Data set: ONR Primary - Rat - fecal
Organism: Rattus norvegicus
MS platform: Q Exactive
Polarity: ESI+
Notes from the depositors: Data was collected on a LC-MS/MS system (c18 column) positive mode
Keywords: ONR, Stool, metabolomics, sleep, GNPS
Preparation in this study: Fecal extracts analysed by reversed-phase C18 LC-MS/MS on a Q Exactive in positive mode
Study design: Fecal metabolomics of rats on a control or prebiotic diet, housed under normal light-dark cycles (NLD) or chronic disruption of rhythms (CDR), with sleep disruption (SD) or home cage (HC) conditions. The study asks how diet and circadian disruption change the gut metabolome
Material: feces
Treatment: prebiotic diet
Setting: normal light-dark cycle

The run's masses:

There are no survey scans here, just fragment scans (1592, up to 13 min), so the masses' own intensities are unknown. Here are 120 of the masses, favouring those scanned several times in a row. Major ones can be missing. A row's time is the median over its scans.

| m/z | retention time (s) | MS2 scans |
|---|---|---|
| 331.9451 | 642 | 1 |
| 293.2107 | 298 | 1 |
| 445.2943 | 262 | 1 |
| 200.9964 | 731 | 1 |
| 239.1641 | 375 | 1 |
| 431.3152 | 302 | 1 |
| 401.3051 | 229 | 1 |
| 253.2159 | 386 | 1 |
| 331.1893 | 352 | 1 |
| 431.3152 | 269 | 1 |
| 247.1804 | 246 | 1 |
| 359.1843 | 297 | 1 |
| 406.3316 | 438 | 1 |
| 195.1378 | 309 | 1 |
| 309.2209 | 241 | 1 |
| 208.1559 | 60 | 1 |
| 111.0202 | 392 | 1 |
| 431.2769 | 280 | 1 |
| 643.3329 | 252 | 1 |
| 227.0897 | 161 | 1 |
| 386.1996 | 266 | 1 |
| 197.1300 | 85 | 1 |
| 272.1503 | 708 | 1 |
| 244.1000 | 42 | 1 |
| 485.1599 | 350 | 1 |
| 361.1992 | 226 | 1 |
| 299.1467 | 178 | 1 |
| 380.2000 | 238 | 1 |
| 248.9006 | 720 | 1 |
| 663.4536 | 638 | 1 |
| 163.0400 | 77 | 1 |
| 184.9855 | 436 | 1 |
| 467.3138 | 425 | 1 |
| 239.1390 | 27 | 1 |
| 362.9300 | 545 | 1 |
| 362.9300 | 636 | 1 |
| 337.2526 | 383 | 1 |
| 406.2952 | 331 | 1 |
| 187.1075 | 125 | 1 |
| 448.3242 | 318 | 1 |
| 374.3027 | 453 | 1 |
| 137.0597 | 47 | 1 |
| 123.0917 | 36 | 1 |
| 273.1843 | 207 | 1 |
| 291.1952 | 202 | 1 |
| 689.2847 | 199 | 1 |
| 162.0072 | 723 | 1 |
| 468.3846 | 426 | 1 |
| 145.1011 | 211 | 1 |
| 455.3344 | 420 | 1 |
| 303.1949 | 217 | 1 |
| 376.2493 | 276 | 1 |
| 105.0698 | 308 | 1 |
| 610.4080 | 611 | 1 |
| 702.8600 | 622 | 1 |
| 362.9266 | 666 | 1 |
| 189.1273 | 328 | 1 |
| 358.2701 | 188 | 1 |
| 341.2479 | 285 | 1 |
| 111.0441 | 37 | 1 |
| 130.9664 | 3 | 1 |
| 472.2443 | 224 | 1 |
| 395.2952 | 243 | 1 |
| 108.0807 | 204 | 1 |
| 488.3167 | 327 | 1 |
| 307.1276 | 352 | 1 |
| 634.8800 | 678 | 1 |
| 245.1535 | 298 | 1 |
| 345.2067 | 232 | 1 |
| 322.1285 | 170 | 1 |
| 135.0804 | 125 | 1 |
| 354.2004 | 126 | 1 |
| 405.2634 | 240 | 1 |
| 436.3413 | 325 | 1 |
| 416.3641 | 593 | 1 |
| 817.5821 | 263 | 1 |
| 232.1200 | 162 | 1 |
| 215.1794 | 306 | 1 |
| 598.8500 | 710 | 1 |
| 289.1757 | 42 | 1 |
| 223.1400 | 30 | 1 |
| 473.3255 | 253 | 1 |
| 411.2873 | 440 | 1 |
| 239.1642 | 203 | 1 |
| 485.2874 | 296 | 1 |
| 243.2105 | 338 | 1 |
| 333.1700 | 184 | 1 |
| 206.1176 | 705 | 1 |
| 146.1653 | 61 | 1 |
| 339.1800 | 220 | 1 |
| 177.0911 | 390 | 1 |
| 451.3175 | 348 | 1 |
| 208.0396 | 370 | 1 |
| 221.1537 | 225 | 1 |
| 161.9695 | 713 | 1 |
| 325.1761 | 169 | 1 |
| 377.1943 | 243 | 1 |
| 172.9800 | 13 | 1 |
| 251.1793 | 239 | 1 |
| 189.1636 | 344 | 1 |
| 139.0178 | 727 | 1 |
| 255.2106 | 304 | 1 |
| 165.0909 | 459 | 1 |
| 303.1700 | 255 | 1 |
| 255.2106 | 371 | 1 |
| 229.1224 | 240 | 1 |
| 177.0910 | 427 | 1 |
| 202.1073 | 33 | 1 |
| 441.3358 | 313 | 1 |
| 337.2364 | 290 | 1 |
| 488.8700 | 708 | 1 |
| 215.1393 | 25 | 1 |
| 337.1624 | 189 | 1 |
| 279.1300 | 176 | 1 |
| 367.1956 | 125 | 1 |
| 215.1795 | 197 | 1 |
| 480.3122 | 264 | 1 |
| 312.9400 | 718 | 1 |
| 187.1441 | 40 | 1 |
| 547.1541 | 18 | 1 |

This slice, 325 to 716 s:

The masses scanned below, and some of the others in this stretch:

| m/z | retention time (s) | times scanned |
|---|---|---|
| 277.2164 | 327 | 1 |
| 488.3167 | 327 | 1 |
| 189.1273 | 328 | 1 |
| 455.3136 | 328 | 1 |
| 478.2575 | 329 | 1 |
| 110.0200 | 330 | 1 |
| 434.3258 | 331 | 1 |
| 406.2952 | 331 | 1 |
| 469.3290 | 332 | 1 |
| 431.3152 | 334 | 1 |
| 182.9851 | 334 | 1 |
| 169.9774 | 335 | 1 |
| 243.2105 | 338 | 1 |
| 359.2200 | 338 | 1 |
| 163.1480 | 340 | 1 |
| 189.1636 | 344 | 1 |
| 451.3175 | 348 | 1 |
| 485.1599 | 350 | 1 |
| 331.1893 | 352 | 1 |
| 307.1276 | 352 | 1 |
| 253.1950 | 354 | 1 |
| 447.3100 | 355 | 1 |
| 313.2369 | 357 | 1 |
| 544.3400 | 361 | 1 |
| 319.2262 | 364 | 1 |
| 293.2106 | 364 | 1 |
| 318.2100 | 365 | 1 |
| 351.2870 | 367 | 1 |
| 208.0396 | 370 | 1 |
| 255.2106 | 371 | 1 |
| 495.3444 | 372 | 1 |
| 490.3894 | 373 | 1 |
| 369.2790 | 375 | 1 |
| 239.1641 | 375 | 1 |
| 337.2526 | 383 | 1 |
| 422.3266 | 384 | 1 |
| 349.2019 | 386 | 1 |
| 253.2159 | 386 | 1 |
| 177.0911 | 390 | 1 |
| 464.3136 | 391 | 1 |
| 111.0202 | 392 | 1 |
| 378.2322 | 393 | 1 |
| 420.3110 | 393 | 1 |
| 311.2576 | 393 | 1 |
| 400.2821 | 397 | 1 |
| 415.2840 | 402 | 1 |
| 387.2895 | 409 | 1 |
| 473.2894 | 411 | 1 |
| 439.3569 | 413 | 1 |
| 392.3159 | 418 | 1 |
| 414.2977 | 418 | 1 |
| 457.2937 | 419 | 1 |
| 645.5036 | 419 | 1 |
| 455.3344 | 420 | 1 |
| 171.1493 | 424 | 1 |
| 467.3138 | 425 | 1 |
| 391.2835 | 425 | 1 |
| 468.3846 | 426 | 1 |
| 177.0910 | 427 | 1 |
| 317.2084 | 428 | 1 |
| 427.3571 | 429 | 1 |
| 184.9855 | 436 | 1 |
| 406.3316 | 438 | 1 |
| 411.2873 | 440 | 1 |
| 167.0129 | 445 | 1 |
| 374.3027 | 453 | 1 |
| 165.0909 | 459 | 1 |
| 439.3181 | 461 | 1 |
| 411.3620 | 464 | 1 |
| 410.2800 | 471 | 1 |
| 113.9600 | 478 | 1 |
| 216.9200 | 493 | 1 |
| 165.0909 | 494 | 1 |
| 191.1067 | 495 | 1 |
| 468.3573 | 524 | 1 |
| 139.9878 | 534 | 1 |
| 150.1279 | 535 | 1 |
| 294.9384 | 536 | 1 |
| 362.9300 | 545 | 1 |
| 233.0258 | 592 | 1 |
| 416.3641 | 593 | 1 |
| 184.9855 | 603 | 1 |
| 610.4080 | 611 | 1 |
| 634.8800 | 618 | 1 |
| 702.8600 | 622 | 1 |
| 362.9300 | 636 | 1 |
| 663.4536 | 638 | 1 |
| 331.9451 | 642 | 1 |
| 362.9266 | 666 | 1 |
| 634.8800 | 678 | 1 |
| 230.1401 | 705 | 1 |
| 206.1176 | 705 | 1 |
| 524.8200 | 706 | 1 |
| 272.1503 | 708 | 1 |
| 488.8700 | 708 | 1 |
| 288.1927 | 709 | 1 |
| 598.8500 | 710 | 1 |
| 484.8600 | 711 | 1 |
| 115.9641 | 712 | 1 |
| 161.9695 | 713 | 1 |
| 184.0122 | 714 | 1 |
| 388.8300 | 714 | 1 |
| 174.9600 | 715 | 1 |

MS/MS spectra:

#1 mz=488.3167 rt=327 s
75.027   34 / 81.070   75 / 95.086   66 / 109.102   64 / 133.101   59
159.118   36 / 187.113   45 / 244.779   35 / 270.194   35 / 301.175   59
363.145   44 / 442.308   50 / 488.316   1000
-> Tentatively CSCCNC(=O)CCC(C)C1CCC2C3CCC4CC(O)CCC4(C)C3CC(O)C12C or a related isomer (C27H47NO3S, [M+Na]+). This ion alone may not settle the call. Estimated probability 0.52.
Annotated peaks:
  75.027 C3H7S+
  81.070 C6H9+
  95.086 C7H11+
  109.102 C8H13+
  133.101 C10H13+
  159.118 C12H15+
  187.113 C13H15O+
  488.316 C27H47NNaO3S+ (precursor)

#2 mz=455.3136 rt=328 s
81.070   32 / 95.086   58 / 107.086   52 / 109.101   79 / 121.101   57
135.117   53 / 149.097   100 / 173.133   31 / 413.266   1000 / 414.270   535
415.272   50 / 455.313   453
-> Tentative composition C27H44NaO4+. This scan alone may not settle the call. Estimated probability 0.67.
Annotated peaks:
  95.086 C7H11+
  107.086 C8H11+
  109.101 C8H13+
  121.101 C9H13+
  135.117 C10H15+
  149.097 C10H13O+
  413.266 C24H38NaO4+ (C3H6 lost)
  455.313 C27H44NaO4+ (precursor)
Possible structures for C27H44O4 [M+Na]+ (probability):
  Calcitetrol, C=C1C(=CC=C2CCCC3(C)C2CCC3C(C)CCC(O)C(C)(C)O)CC(O)CC1O: 0.20
  none of these: 0.80

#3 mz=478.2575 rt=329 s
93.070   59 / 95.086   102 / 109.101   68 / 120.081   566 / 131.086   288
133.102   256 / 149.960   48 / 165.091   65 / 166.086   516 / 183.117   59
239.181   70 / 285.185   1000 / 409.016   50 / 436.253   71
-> C29H36NO5+; most likely C29H35NO5 as [M+H]+. No structure assigned. Estimated probability 0.82.
Annotated peaks:
  93.070 C7H9+
  95.086 C7H11+
  109.101 C8H13+
  120.081 C8H10N+
  131.086 C10H11+
  133.102 C10H13+
  165.091 C10H13O2+
  166.086 C9H12NO2+
  183.117 C14H15+
  239.181 C18H23+
  285.185 C19H25O2+

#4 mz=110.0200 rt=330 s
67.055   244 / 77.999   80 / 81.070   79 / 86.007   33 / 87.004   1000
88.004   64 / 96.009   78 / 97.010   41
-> Unknown.

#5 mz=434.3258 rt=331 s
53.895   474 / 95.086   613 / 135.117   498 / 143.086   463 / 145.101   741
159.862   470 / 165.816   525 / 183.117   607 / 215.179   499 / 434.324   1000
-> Tentative composition C26H44NO4+. Estimated probability 0.80.
Annotated peaks:
  95.086 C7H11+
  135.117 C10H15+
  143.086 C11H11+
  145.101 C11H13+
  183.117 C14H15+
  215.179 C16H23+
  434.324 C26H44NO4+ (precursor)
Possible structures for C26H40O4 [M+NH4]+ (probability):
  C=C1C(=CC=C2CCCC3(C)C2CCC3C(C)CCC(O)C2CO2)CC(O)CC1O: 0.17
  C=C1C(=CC=C2CCCC3(C)C(C(C)OCC(O)C(C)C)=CCC23)CC(O)CC1O: 0.04
  C=C1C(=CC=C2CCCC3(C)C(C(C)OCCC(C)(C)O)=CCC23)CC(O)CC1O: 0.04
  none of these: 0.75

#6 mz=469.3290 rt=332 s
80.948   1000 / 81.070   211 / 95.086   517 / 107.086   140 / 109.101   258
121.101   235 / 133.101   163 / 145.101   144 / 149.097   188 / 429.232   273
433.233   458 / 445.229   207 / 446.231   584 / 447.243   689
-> Tentative composition C30H45O4+. This scan alone may not settle the call.

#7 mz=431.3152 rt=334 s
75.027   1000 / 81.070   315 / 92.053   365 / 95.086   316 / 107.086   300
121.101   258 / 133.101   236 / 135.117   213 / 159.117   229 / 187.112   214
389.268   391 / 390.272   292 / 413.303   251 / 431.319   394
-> Tentative composition C27H43O4+. Estimated probability 0.78.
Annotated peaks:
  81.070 C6H9+
  95.086 C7H11+
  107.086 C8H11+
  121.101 C9H13+
  133.101 C10H13+
  135.117 C10H15+
  159.117 C12H15+
  187.112 C13H15O+
  389.268 C24H37O4+ (C3H6 lost)
  431.319 C27H43O4+ (precursor)
Possible structures for C27H46O6 [M+H-2H2O]+ (probability):
  CC(CCC(=O)OCC(O)CO)C1CCC2C3C(O)CC4CC(O)CCC4(C)C3CCC12C (in silico): 0.06
  CC(CCC(=O)OCC(O)CO)C1CCC2C3CC(O)C4CC(O)CCC4(C)C3CCC12C (in silico): 0.04
  none of these: 0.90

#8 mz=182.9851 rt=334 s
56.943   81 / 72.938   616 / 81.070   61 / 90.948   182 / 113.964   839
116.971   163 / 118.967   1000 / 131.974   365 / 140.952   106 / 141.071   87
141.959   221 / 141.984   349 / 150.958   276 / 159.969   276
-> Likely inorganic or metal-containing ion. Estimated probability 0.80.

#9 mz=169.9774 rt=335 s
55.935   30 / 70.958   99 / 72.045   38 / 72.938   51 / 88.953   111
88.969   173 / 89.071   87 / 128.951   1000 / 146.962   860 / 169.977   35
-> Likely inorganic or metal-containing ion. Estimated probability 0.80.

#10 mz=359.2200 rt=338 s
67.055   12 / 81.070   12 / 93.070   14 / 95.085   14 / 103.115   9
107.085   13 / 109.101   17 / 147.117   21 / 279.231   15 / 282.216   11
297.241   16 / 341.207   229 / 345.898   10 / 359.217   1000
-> By mass alone: 147.117 C11H15+, 109.101 C8H13+, 107.085 C8H11+, 95.085 C7H11+, 93.070 C7H9+, 81.070 C6H9+, 67.055 C5H7+.

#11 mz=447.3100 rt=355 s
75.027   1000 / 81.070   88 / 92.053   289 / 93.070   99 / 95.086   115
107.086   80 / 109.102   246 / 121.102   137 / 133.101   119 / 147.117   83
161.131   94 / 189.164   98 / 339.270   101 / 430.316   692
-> Ion formula C27H43O5+; adduct and structure open. This scan alone may not settle the call. Some main peaks are unassigned, so the spectrum may be mixed.

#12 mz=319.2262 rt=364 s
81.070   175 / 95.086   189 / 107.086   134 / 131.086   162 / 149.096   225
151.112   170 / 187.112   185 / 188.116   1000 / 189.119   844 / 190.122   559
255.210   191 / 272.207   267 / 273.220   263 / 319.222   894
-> Ion formula C20H31O3+; adduct and structure open. This scan alone may not settle the call.

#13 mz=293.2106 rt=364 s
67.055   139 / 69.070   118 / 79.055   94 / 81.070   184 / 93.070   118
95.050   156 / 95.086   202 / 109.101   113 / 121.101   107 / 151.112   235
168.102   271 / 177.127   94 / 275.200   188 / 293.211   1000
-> Ion formula C18H29O3+; adduct and structure open. Estimated probability 1.00. Likely class: Fatty Acyls.
Annotated peaks:
  67.055 C5H7+
  69.070 C5H9+
  79.055 C6H7+
  81.070 C6H9+
  93.070 C7H9+
  95.050 C6H7O+
  95.086 C7H11+
  109.101 C8H13+
  121.101 C9H13+
  151.112 C10H15O+
  177.127 C12H17O+
  275.200 C18H27O2+ (H2O lost)
  293.211 C18H29O3+ (precursor)

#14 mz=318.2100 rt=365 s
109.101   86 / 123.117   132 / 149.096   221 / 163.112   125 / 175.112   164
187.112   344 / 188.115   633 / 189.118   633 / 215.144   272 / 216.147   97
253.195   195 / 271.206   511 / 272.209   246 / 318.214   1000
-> By mass alone: 123.117 C9H15+, 109.101 C8H13+.

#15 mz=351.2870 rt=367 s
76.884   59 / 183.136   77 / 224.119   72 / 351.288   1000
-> Tentative composition C20H40NaO3+.

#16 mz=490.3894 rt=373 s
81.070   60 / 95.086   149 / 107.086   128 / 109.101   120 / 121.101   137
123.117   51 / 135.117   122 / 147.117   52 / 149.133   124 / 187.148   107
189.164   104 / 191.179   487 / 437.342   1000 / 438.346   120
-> C30H52NO4+; most likely C30H48O4 as [M+NH4]+. No structure assigned. Estimated probability 0.97.
Annotated peaks:
  81.070 C6H9+
  95.086 C7H11+
  107.086 C8H11+
  109.101 C8H13+
  121.101 C9H13+
  123.117 C9H15+
  135.117 C10H15+
  147.117 C11H15+
  149.133 C11H17+
  187.148 C14H19+
  189.164 C14H21+
  191.179 C14H23+
  437.342 C30H45O2+ (2 H2O + NH3 lost)

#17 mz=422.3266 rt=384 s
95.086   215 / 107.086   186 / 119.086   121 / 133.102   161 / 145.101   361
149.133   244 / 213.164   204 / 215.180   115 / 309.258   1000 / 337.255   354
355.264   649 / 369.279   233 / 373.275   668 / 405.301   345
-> Ion formula C25H44NO4+; adduct and structure open. Estimated probability 1.00.
Annotated peaks:
  95.086 C7H11+
  107.086 C8H11+
  119.086 C9H11+
  133.102 C10H13+
  145.101 C11H13+
  149.133 C11H17+
  213.164 C16H21+
  215.180 C16H23+
  309.258 C23H33+
  355.264 C24H35O2+
  369.279 C25H37O2+ (2 H2O + NH3 lost)
  373.275 C24H37O3+
  405.301 C25H41O4+ (NH3 lost)

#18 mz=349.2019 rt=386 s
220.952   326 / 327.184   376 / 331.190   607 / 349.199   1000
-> Tentative composition C20H29O5+. This scan alone may not settle the call.

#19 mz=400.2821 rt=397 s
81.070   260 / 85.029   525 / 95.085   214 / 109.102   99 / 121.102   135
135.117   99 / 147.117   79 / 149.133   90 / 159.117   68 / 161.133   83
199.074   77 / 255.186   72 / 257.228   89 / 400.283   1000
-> C23H39NNaO3+; most likely C23H39NO3 as [M+Na]+. No structure assigned. This ion alone may not settle the call. Estimated probability 0.93.
Annotated peaks:
  81.070 C6H9+
  85.029 C4H5O2+
  95.085 C7H11+
  109.102 C8H13+
  121.102 C9H13+
  135.117 C10H15+
  147.117 C11H15+
  149.133 C11H17+
  159.117 C12H15+
  161.133 C12H17+
  199.074 C11H12NaO2+
  257.228 C19H29+
  400.283 C23H39NNaO3+ (precursor)

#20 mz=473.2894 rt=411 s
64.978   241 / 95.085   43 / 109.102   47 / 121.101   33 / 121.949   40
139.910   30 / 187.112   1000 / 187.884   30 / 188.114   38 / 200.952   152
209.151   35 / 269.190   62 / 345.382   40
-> Formula candidates: C28H41O6+ 0.43.

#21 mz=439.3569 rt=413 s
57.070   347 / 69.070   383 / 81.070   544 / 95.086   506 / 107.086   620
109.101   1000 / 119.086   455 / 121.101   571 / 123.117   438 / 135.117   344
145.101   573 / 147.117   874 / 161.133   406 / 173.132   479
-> Ion formula C30H47O2+; adduct and structure open. Estimated probability 0.99.
Annotated peaks:
  57.070 C4H9+
  69.070 C5H9+
  81.070 C6H9+
  95.086 C7H11+
  107.086 C8H11+
  109.101 C8H13+
  119.086 C9H11+
  121.101 C9H13+
  123.117 C9H15+
  135.117 C10H15+
  145.101 C11H13+
  147.117 C11H15+
  161.133 C12H17+
  173.132 C13H17+

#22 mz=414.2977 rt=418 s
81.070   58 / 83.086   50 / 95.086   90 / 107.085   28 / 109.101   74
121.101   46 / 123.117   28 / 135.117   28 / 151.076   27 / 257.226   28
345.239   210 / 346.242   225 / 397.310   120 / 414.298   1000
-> C24H41NNaO3+; most likely C24H41NO3 as [M+Na]+. No structure assigned. This ion alone may not settle the call. Estimated probability 0.92.
Annotated peaks:
  81.070 C6H9+
  83.086 C6H11+
  95.086 C7H11+
  107.085 C8H11+
  109.101 C8H13+
  121.101 C9H13+
  123.117 C9H15+
  135.117 C10H15+
  151.076 C9H11O2+
  257.226 C19H29+
  414.298 C24H41NNaO3+ (precursor)

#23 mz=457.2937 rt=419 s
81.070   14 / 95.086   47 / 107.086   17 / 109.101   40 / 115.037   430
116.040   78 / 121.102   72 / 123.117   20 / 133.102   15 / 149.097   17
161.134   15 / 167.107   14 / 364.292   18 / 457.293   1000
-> Tentative composition C28H41O5+. This scan alone may not settle the call.

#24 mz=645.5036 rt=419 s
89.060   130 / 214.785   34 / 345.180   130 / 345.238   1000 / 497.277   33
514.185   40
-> By mass alone: 89.060 C4H9O2+. Formula candidates: C35H69N2O8+ 0.19.

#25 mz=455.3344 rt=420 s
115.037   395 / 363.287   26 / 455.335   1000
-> C24H48NaO6+; most likely C24H48O6 as [M+Na]+. No structure assigned. Estimated probability 1.00.
Annotated peaks:
  115.037 C3H8NaO3+
  363.287 C21H40NaO3+ (C3H8O3 lost)
  455.335 C24H48NaO6+ (precursor)

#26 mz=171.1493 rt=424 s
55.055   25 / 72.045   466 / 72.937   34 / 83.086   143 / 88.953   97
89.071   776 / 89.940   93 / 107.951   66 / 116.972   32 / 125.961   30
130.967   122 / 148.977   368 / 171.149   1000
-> Tentatively 3-Cyclohexyl-1,1-dimethylurea, CN(C)C(=O)NC1CCCCC1 (C9H18N2O, [M+H]+). Estimated probability 0.57.
Annotated peaks:
  72.045 C3H6NO+ (C6H13N lost)
  83.086 C6H11+ (C3H8N2O lost)
  89.071 C3H9N2O+ (C6H10 lost)
  171.149 C9H19N2O+ (precursor)
Possible structures for C9H18N2O [M+H]+ (probability):
  3-Cyclohexyl-1,1-dimethylurea, CN(C)C(=O)NC1CCCCC1: 0.57
  none of these: 0.43

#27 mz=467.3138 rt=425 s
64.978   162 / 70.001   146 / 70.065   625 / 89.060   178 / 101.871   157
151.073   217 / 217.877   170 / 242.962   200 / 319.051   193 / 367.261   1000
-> By mass alone: 89.060 C4H9O2+, 70.065 C4H8N+.

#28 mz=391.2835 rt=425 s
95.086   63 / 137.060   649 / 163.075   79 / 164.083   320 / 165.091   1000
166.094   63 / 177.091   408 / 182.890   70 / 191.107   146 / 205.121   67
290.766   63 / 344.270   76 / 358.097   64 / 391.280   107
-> Ion formula C24H39O4+; adduct and structure open. This scan alone may not settle the call. Estimated probability 0.91.
Annotated peaks:
  95.086 C7H11+
  137.060 C8H9O2+
  163.075 C10H11O2+
  164.083 C10H12O2+•
  165.091 C10H13O2+
  177.091 C11H13O2+
  191.107 C12H15O2+
Possible structures for C24H38O4 [M+H]+ (probability):
  CC(CCC(=O)O)C1CCC2C3CC(=O)C4CC(O)CCC4(C)C3CCC12C: 0.07
  3a,7k-chenodeoxy-cholic-acid, CC(CCC(=O)O)C1CCC2C3C(=O)CC4CC(O)CCC4(C)C3CCC12C: 0.07
  3alpha,12beta-Dihydroxy-5beta-chol-9(11)-en-24-oic Acid, CC(CCC(=O)O)C1CCC2C3CCC4CC(O)CCC4(C)C3=CC(O)C12C: 0.06
  3beta-Hydroxy-11-oxo-5beta-cholan-24-oic Acid, CC(CCC(=O)O)C1CCC2C3CCC4CC(O)CCC4(C)C3C(=O)CC12C: 0.03
  none of these: 0.77

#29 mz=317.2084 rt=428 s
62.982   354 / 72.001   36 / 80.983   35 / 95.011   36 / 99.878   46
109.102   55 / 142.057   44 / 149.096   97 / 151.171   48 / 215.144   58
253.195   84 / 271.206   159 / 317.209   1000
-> Tentative composition C18H30NaO3+. This ion alone may not settle the call.

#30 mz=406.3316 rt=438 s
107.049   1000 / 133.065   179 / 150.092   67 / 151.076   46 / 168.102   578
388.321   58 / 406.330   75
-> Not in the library, but it fragments like 3-hydroxyoctadecanoyl 3-methoxytyramine (CCCCCCCCCCCCCCCC(O)CC(=O)NCCc1ccc(O)c(OC)c1) offset by -44.0262 = -C2H4O. Ion C25H44NO3+, neutral C25H43NO3. Treat the relationship as a lead only.
Annotated peaks:
  107.049 C7H7O+
  151.076 C9H11O2+
  168.102 C9H14NO2+
  388.321 C25H42NO2+ (H2O lost)
  406.330 C25H44NO3+ (precursor)

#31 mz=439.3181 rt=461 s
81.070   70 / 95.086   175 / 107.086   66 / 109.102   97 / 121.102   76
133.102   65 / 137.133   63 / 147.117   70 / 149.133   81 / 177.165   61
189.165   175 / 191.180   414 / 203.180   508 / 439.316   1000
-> By mass alone: 149.133 C11H17+, 147.117 C11H15+, 137.133 C10H17+, 133.102 C10H13+, 121.102 C9H13+, 109.102 C8H13+, 107.086 C8H11+, 95.086 C7H11+, 81.070 C6H9+. Formula candidates: C27H44NaO3+ 0.09.

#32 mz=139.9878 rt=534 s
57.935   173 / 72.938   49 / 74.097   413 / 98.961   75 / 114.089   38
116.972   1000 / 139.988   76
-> Likely inorganic or metal-containing ion. This scan alone may not settle the call. Estimated probability 0.78.

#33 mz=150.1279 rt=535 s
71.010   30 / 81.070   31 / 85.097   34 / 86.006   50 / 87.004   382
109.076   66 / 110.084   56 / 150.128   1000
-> Ion formula C10H16N+; adduct and structure open. This scan alone may not settle the call.

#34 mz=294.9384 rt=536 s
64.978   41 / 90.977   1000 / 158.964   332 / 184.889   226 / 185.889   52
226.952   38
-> Likely salt cluster ion. Estimated probability 0.80.

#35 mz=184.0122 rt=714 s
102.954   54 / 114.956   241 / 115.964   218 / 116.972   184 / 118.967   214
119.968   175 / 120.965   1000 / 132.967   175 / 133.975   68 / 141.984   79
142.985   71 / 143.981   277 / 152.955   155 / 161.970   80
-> Likely inorganic or metal-containing ion. Estimated probability 0.80.

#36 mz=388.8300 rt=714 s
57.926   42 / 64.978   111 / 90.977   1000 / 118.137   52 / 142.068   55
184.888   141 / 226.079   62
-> Likely inorganic or metal-containing ion. Estimated probability 0.65.

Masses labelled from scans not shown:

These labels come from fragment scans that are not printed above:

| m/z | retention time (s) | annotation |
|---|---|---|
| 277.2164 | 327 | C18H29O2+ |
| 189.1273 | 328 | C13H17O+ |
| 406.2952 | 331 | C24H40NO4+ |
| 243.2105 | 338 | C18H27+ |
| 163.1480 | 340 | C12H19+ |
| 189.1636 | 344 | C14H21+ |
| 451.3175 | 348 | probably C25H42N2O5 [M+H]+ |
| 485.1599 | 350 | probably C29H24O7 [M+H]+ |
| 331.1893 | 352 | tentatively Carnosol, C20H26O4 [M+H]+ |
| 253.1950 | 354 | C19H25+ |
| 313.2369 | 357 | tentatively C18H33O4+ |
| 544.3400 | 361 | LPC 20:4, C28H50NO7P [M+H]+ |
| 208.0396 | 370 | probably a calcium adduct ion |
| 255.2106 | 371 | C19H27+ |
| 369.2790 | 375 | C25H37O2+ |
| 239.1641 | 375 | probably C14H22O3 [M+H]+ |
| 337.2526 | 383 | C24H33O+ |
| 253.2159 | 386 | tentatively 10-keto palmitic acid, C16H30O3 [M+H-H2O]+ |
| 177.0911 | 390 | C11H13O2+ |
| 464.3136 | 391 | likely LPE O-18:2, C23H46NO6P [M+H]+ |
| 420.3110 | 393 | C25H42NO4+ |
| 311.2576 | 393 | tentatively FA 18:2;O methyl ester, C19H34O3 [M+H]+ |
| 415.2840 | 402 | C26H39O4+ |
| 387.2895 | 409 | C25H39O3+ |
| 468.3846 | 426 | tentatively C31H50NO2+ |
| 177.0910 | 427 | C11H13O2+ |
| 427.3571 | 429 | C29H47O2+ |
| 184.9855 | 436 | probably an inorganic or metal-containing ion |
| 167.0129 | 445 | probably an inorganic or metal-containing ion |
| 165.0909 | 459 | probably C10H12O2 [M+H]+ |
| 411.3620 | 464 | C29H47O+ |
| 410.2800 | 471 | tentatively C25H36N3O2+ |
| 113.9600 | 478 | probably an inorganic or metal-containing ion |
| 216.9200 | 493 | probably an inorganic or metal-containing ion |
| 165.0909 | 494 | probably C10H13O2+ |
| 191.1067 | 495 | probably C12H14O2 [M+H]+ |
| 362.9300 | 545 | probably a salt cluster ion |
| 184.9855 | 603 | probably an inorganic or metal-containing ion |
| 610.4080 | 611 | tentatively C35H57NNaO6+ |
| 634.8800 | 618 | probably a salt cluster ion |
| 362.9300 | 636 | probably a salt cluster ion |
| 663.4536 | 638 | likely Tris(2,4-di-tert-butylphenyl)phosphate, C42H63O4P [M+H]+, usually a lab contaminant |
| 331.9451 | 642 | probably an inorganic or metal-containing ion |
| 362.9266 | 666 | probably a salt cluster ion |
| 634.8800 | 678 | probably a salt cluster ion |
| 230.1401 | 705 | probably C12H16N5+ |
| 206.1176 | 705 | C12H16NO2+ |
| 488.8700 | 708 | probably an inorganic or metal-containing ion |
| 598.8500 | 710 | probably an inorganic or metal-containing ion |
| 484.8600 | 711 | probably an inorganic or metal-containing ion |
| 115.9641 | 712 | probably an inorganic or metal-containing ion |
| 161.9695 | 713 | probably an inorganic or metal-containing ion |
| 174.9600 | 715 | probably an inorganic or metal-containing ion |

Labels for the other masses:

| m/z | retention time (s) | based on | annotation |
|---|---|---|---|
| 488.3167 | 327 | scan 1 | tentatively CSCCNC(=O)CCC(C)C1CCC2C3CCC4CC(O)CCC4(C)C3CC(O)C12C or an isomer, C27H47NO3S [M+Na]+ |
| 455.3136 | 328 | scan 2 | tentatively C27H44NaO4+ |
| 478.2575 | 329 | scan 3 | probably C29H35NO5 [M+H]+ |
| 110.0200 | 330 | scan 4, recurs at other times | no label (perhaps background, or a peak's tail) |
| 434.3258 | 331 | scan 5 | tentatively C26H44NO4+ |
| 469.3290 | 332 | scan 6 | tentatively C30H45O4+ |
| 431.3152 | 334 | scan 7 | tentatively C27H43O4+ |
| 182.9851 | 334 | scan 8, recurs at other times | probably an inorganic or metal-containing ion (perhaps background, or a peak's tail) |
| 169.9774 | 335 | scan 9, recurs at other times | probably an inorganic or metal-containing ion (perhaps background, or a peak's tail) |
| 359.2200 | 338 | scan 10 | no label |
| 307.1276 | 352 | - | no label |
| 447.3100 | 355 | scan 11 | probably C27H43O5+ (the spectrum may be mixed) |
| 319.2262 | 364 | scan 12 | probably C20H31O3+ |
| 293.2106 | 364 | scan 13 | C18H29O3+ |
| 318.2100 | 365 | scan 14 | no label |
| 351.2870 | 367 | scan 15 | tentatively C20H40NaO3+ |
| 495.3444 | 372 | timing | probably [M+Na]+ of the molecule that gives 490.3894 (C30H48O4) |
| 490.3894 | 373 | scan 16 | probably C30H48O4 [M+NH4]+ |
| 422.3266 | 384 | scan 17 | C25H44NO4+ |
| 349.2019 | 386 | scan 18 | tentatively C20H29O5+ |
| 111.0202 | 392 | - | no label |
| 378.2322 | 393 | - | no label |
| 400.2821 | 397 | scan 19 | probably C23H39NO3 [M+Na]+ |
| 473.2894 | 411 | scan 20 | no label |
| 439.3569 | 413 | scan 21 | C30H47O2+ |
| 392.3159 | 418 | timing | probably [M+H]+ of the molecule that gives 414.2977 (C24H41NO3) |
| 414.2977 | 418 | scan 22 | probably C24H41NO3 [M+Na]+ |
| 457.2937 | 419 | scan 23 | tentatively C28H41O5+ |
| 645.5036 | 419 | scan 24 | no label |
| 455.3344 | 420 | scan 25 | probably C24H48O6 [M+Na]+ |
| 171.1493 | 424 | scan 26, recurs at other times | tentatively 3-Cyclohexyl-1,1-dimethylurea, C9H18N2O [M+H]+ (perhaps background, or a peak's tail) |
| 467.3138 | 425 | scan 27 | no label |
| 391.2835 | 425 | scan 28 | probably C24H39O4+ |
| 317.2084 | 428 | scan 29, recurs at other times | tentatively C18H30NaO3+ (perhaps background, or a peak's tail) |
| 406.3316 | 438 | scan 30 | C25H44NO3+ |
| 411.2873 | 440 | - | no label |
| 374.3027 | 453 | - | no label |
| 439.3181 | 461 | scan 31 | no label |
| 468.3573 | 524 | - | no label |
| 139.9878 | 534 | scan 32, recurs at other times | probably an inorganic or metal-containing ion (perhaps background, or a peak's tail) |
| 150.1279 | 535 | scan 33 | probably C10H16N+ |
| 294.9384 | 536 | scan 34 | probably a salt cluster ion |
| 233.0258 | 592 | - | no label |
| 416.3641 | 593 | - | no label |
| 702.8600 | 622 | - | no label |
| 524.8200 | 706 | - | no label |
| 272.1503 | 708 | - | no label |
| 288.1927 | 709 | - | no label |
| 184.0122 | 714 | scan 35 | probably an inorganic or metal-containing ion |
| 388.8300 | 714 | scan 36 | probably an inorganic or metal-containing ion |

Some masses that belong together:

- At 373 s, 2 masses probably come from one molecule, C30H48O4: 490.3894 [M+NH4]+ and 495.3444 [M+Na]+.
- At 418 s, 2 masses probably come from one molecule, C24H41NO3: 414.2977 [M+Na]+ and 392.3159 [M+H]+.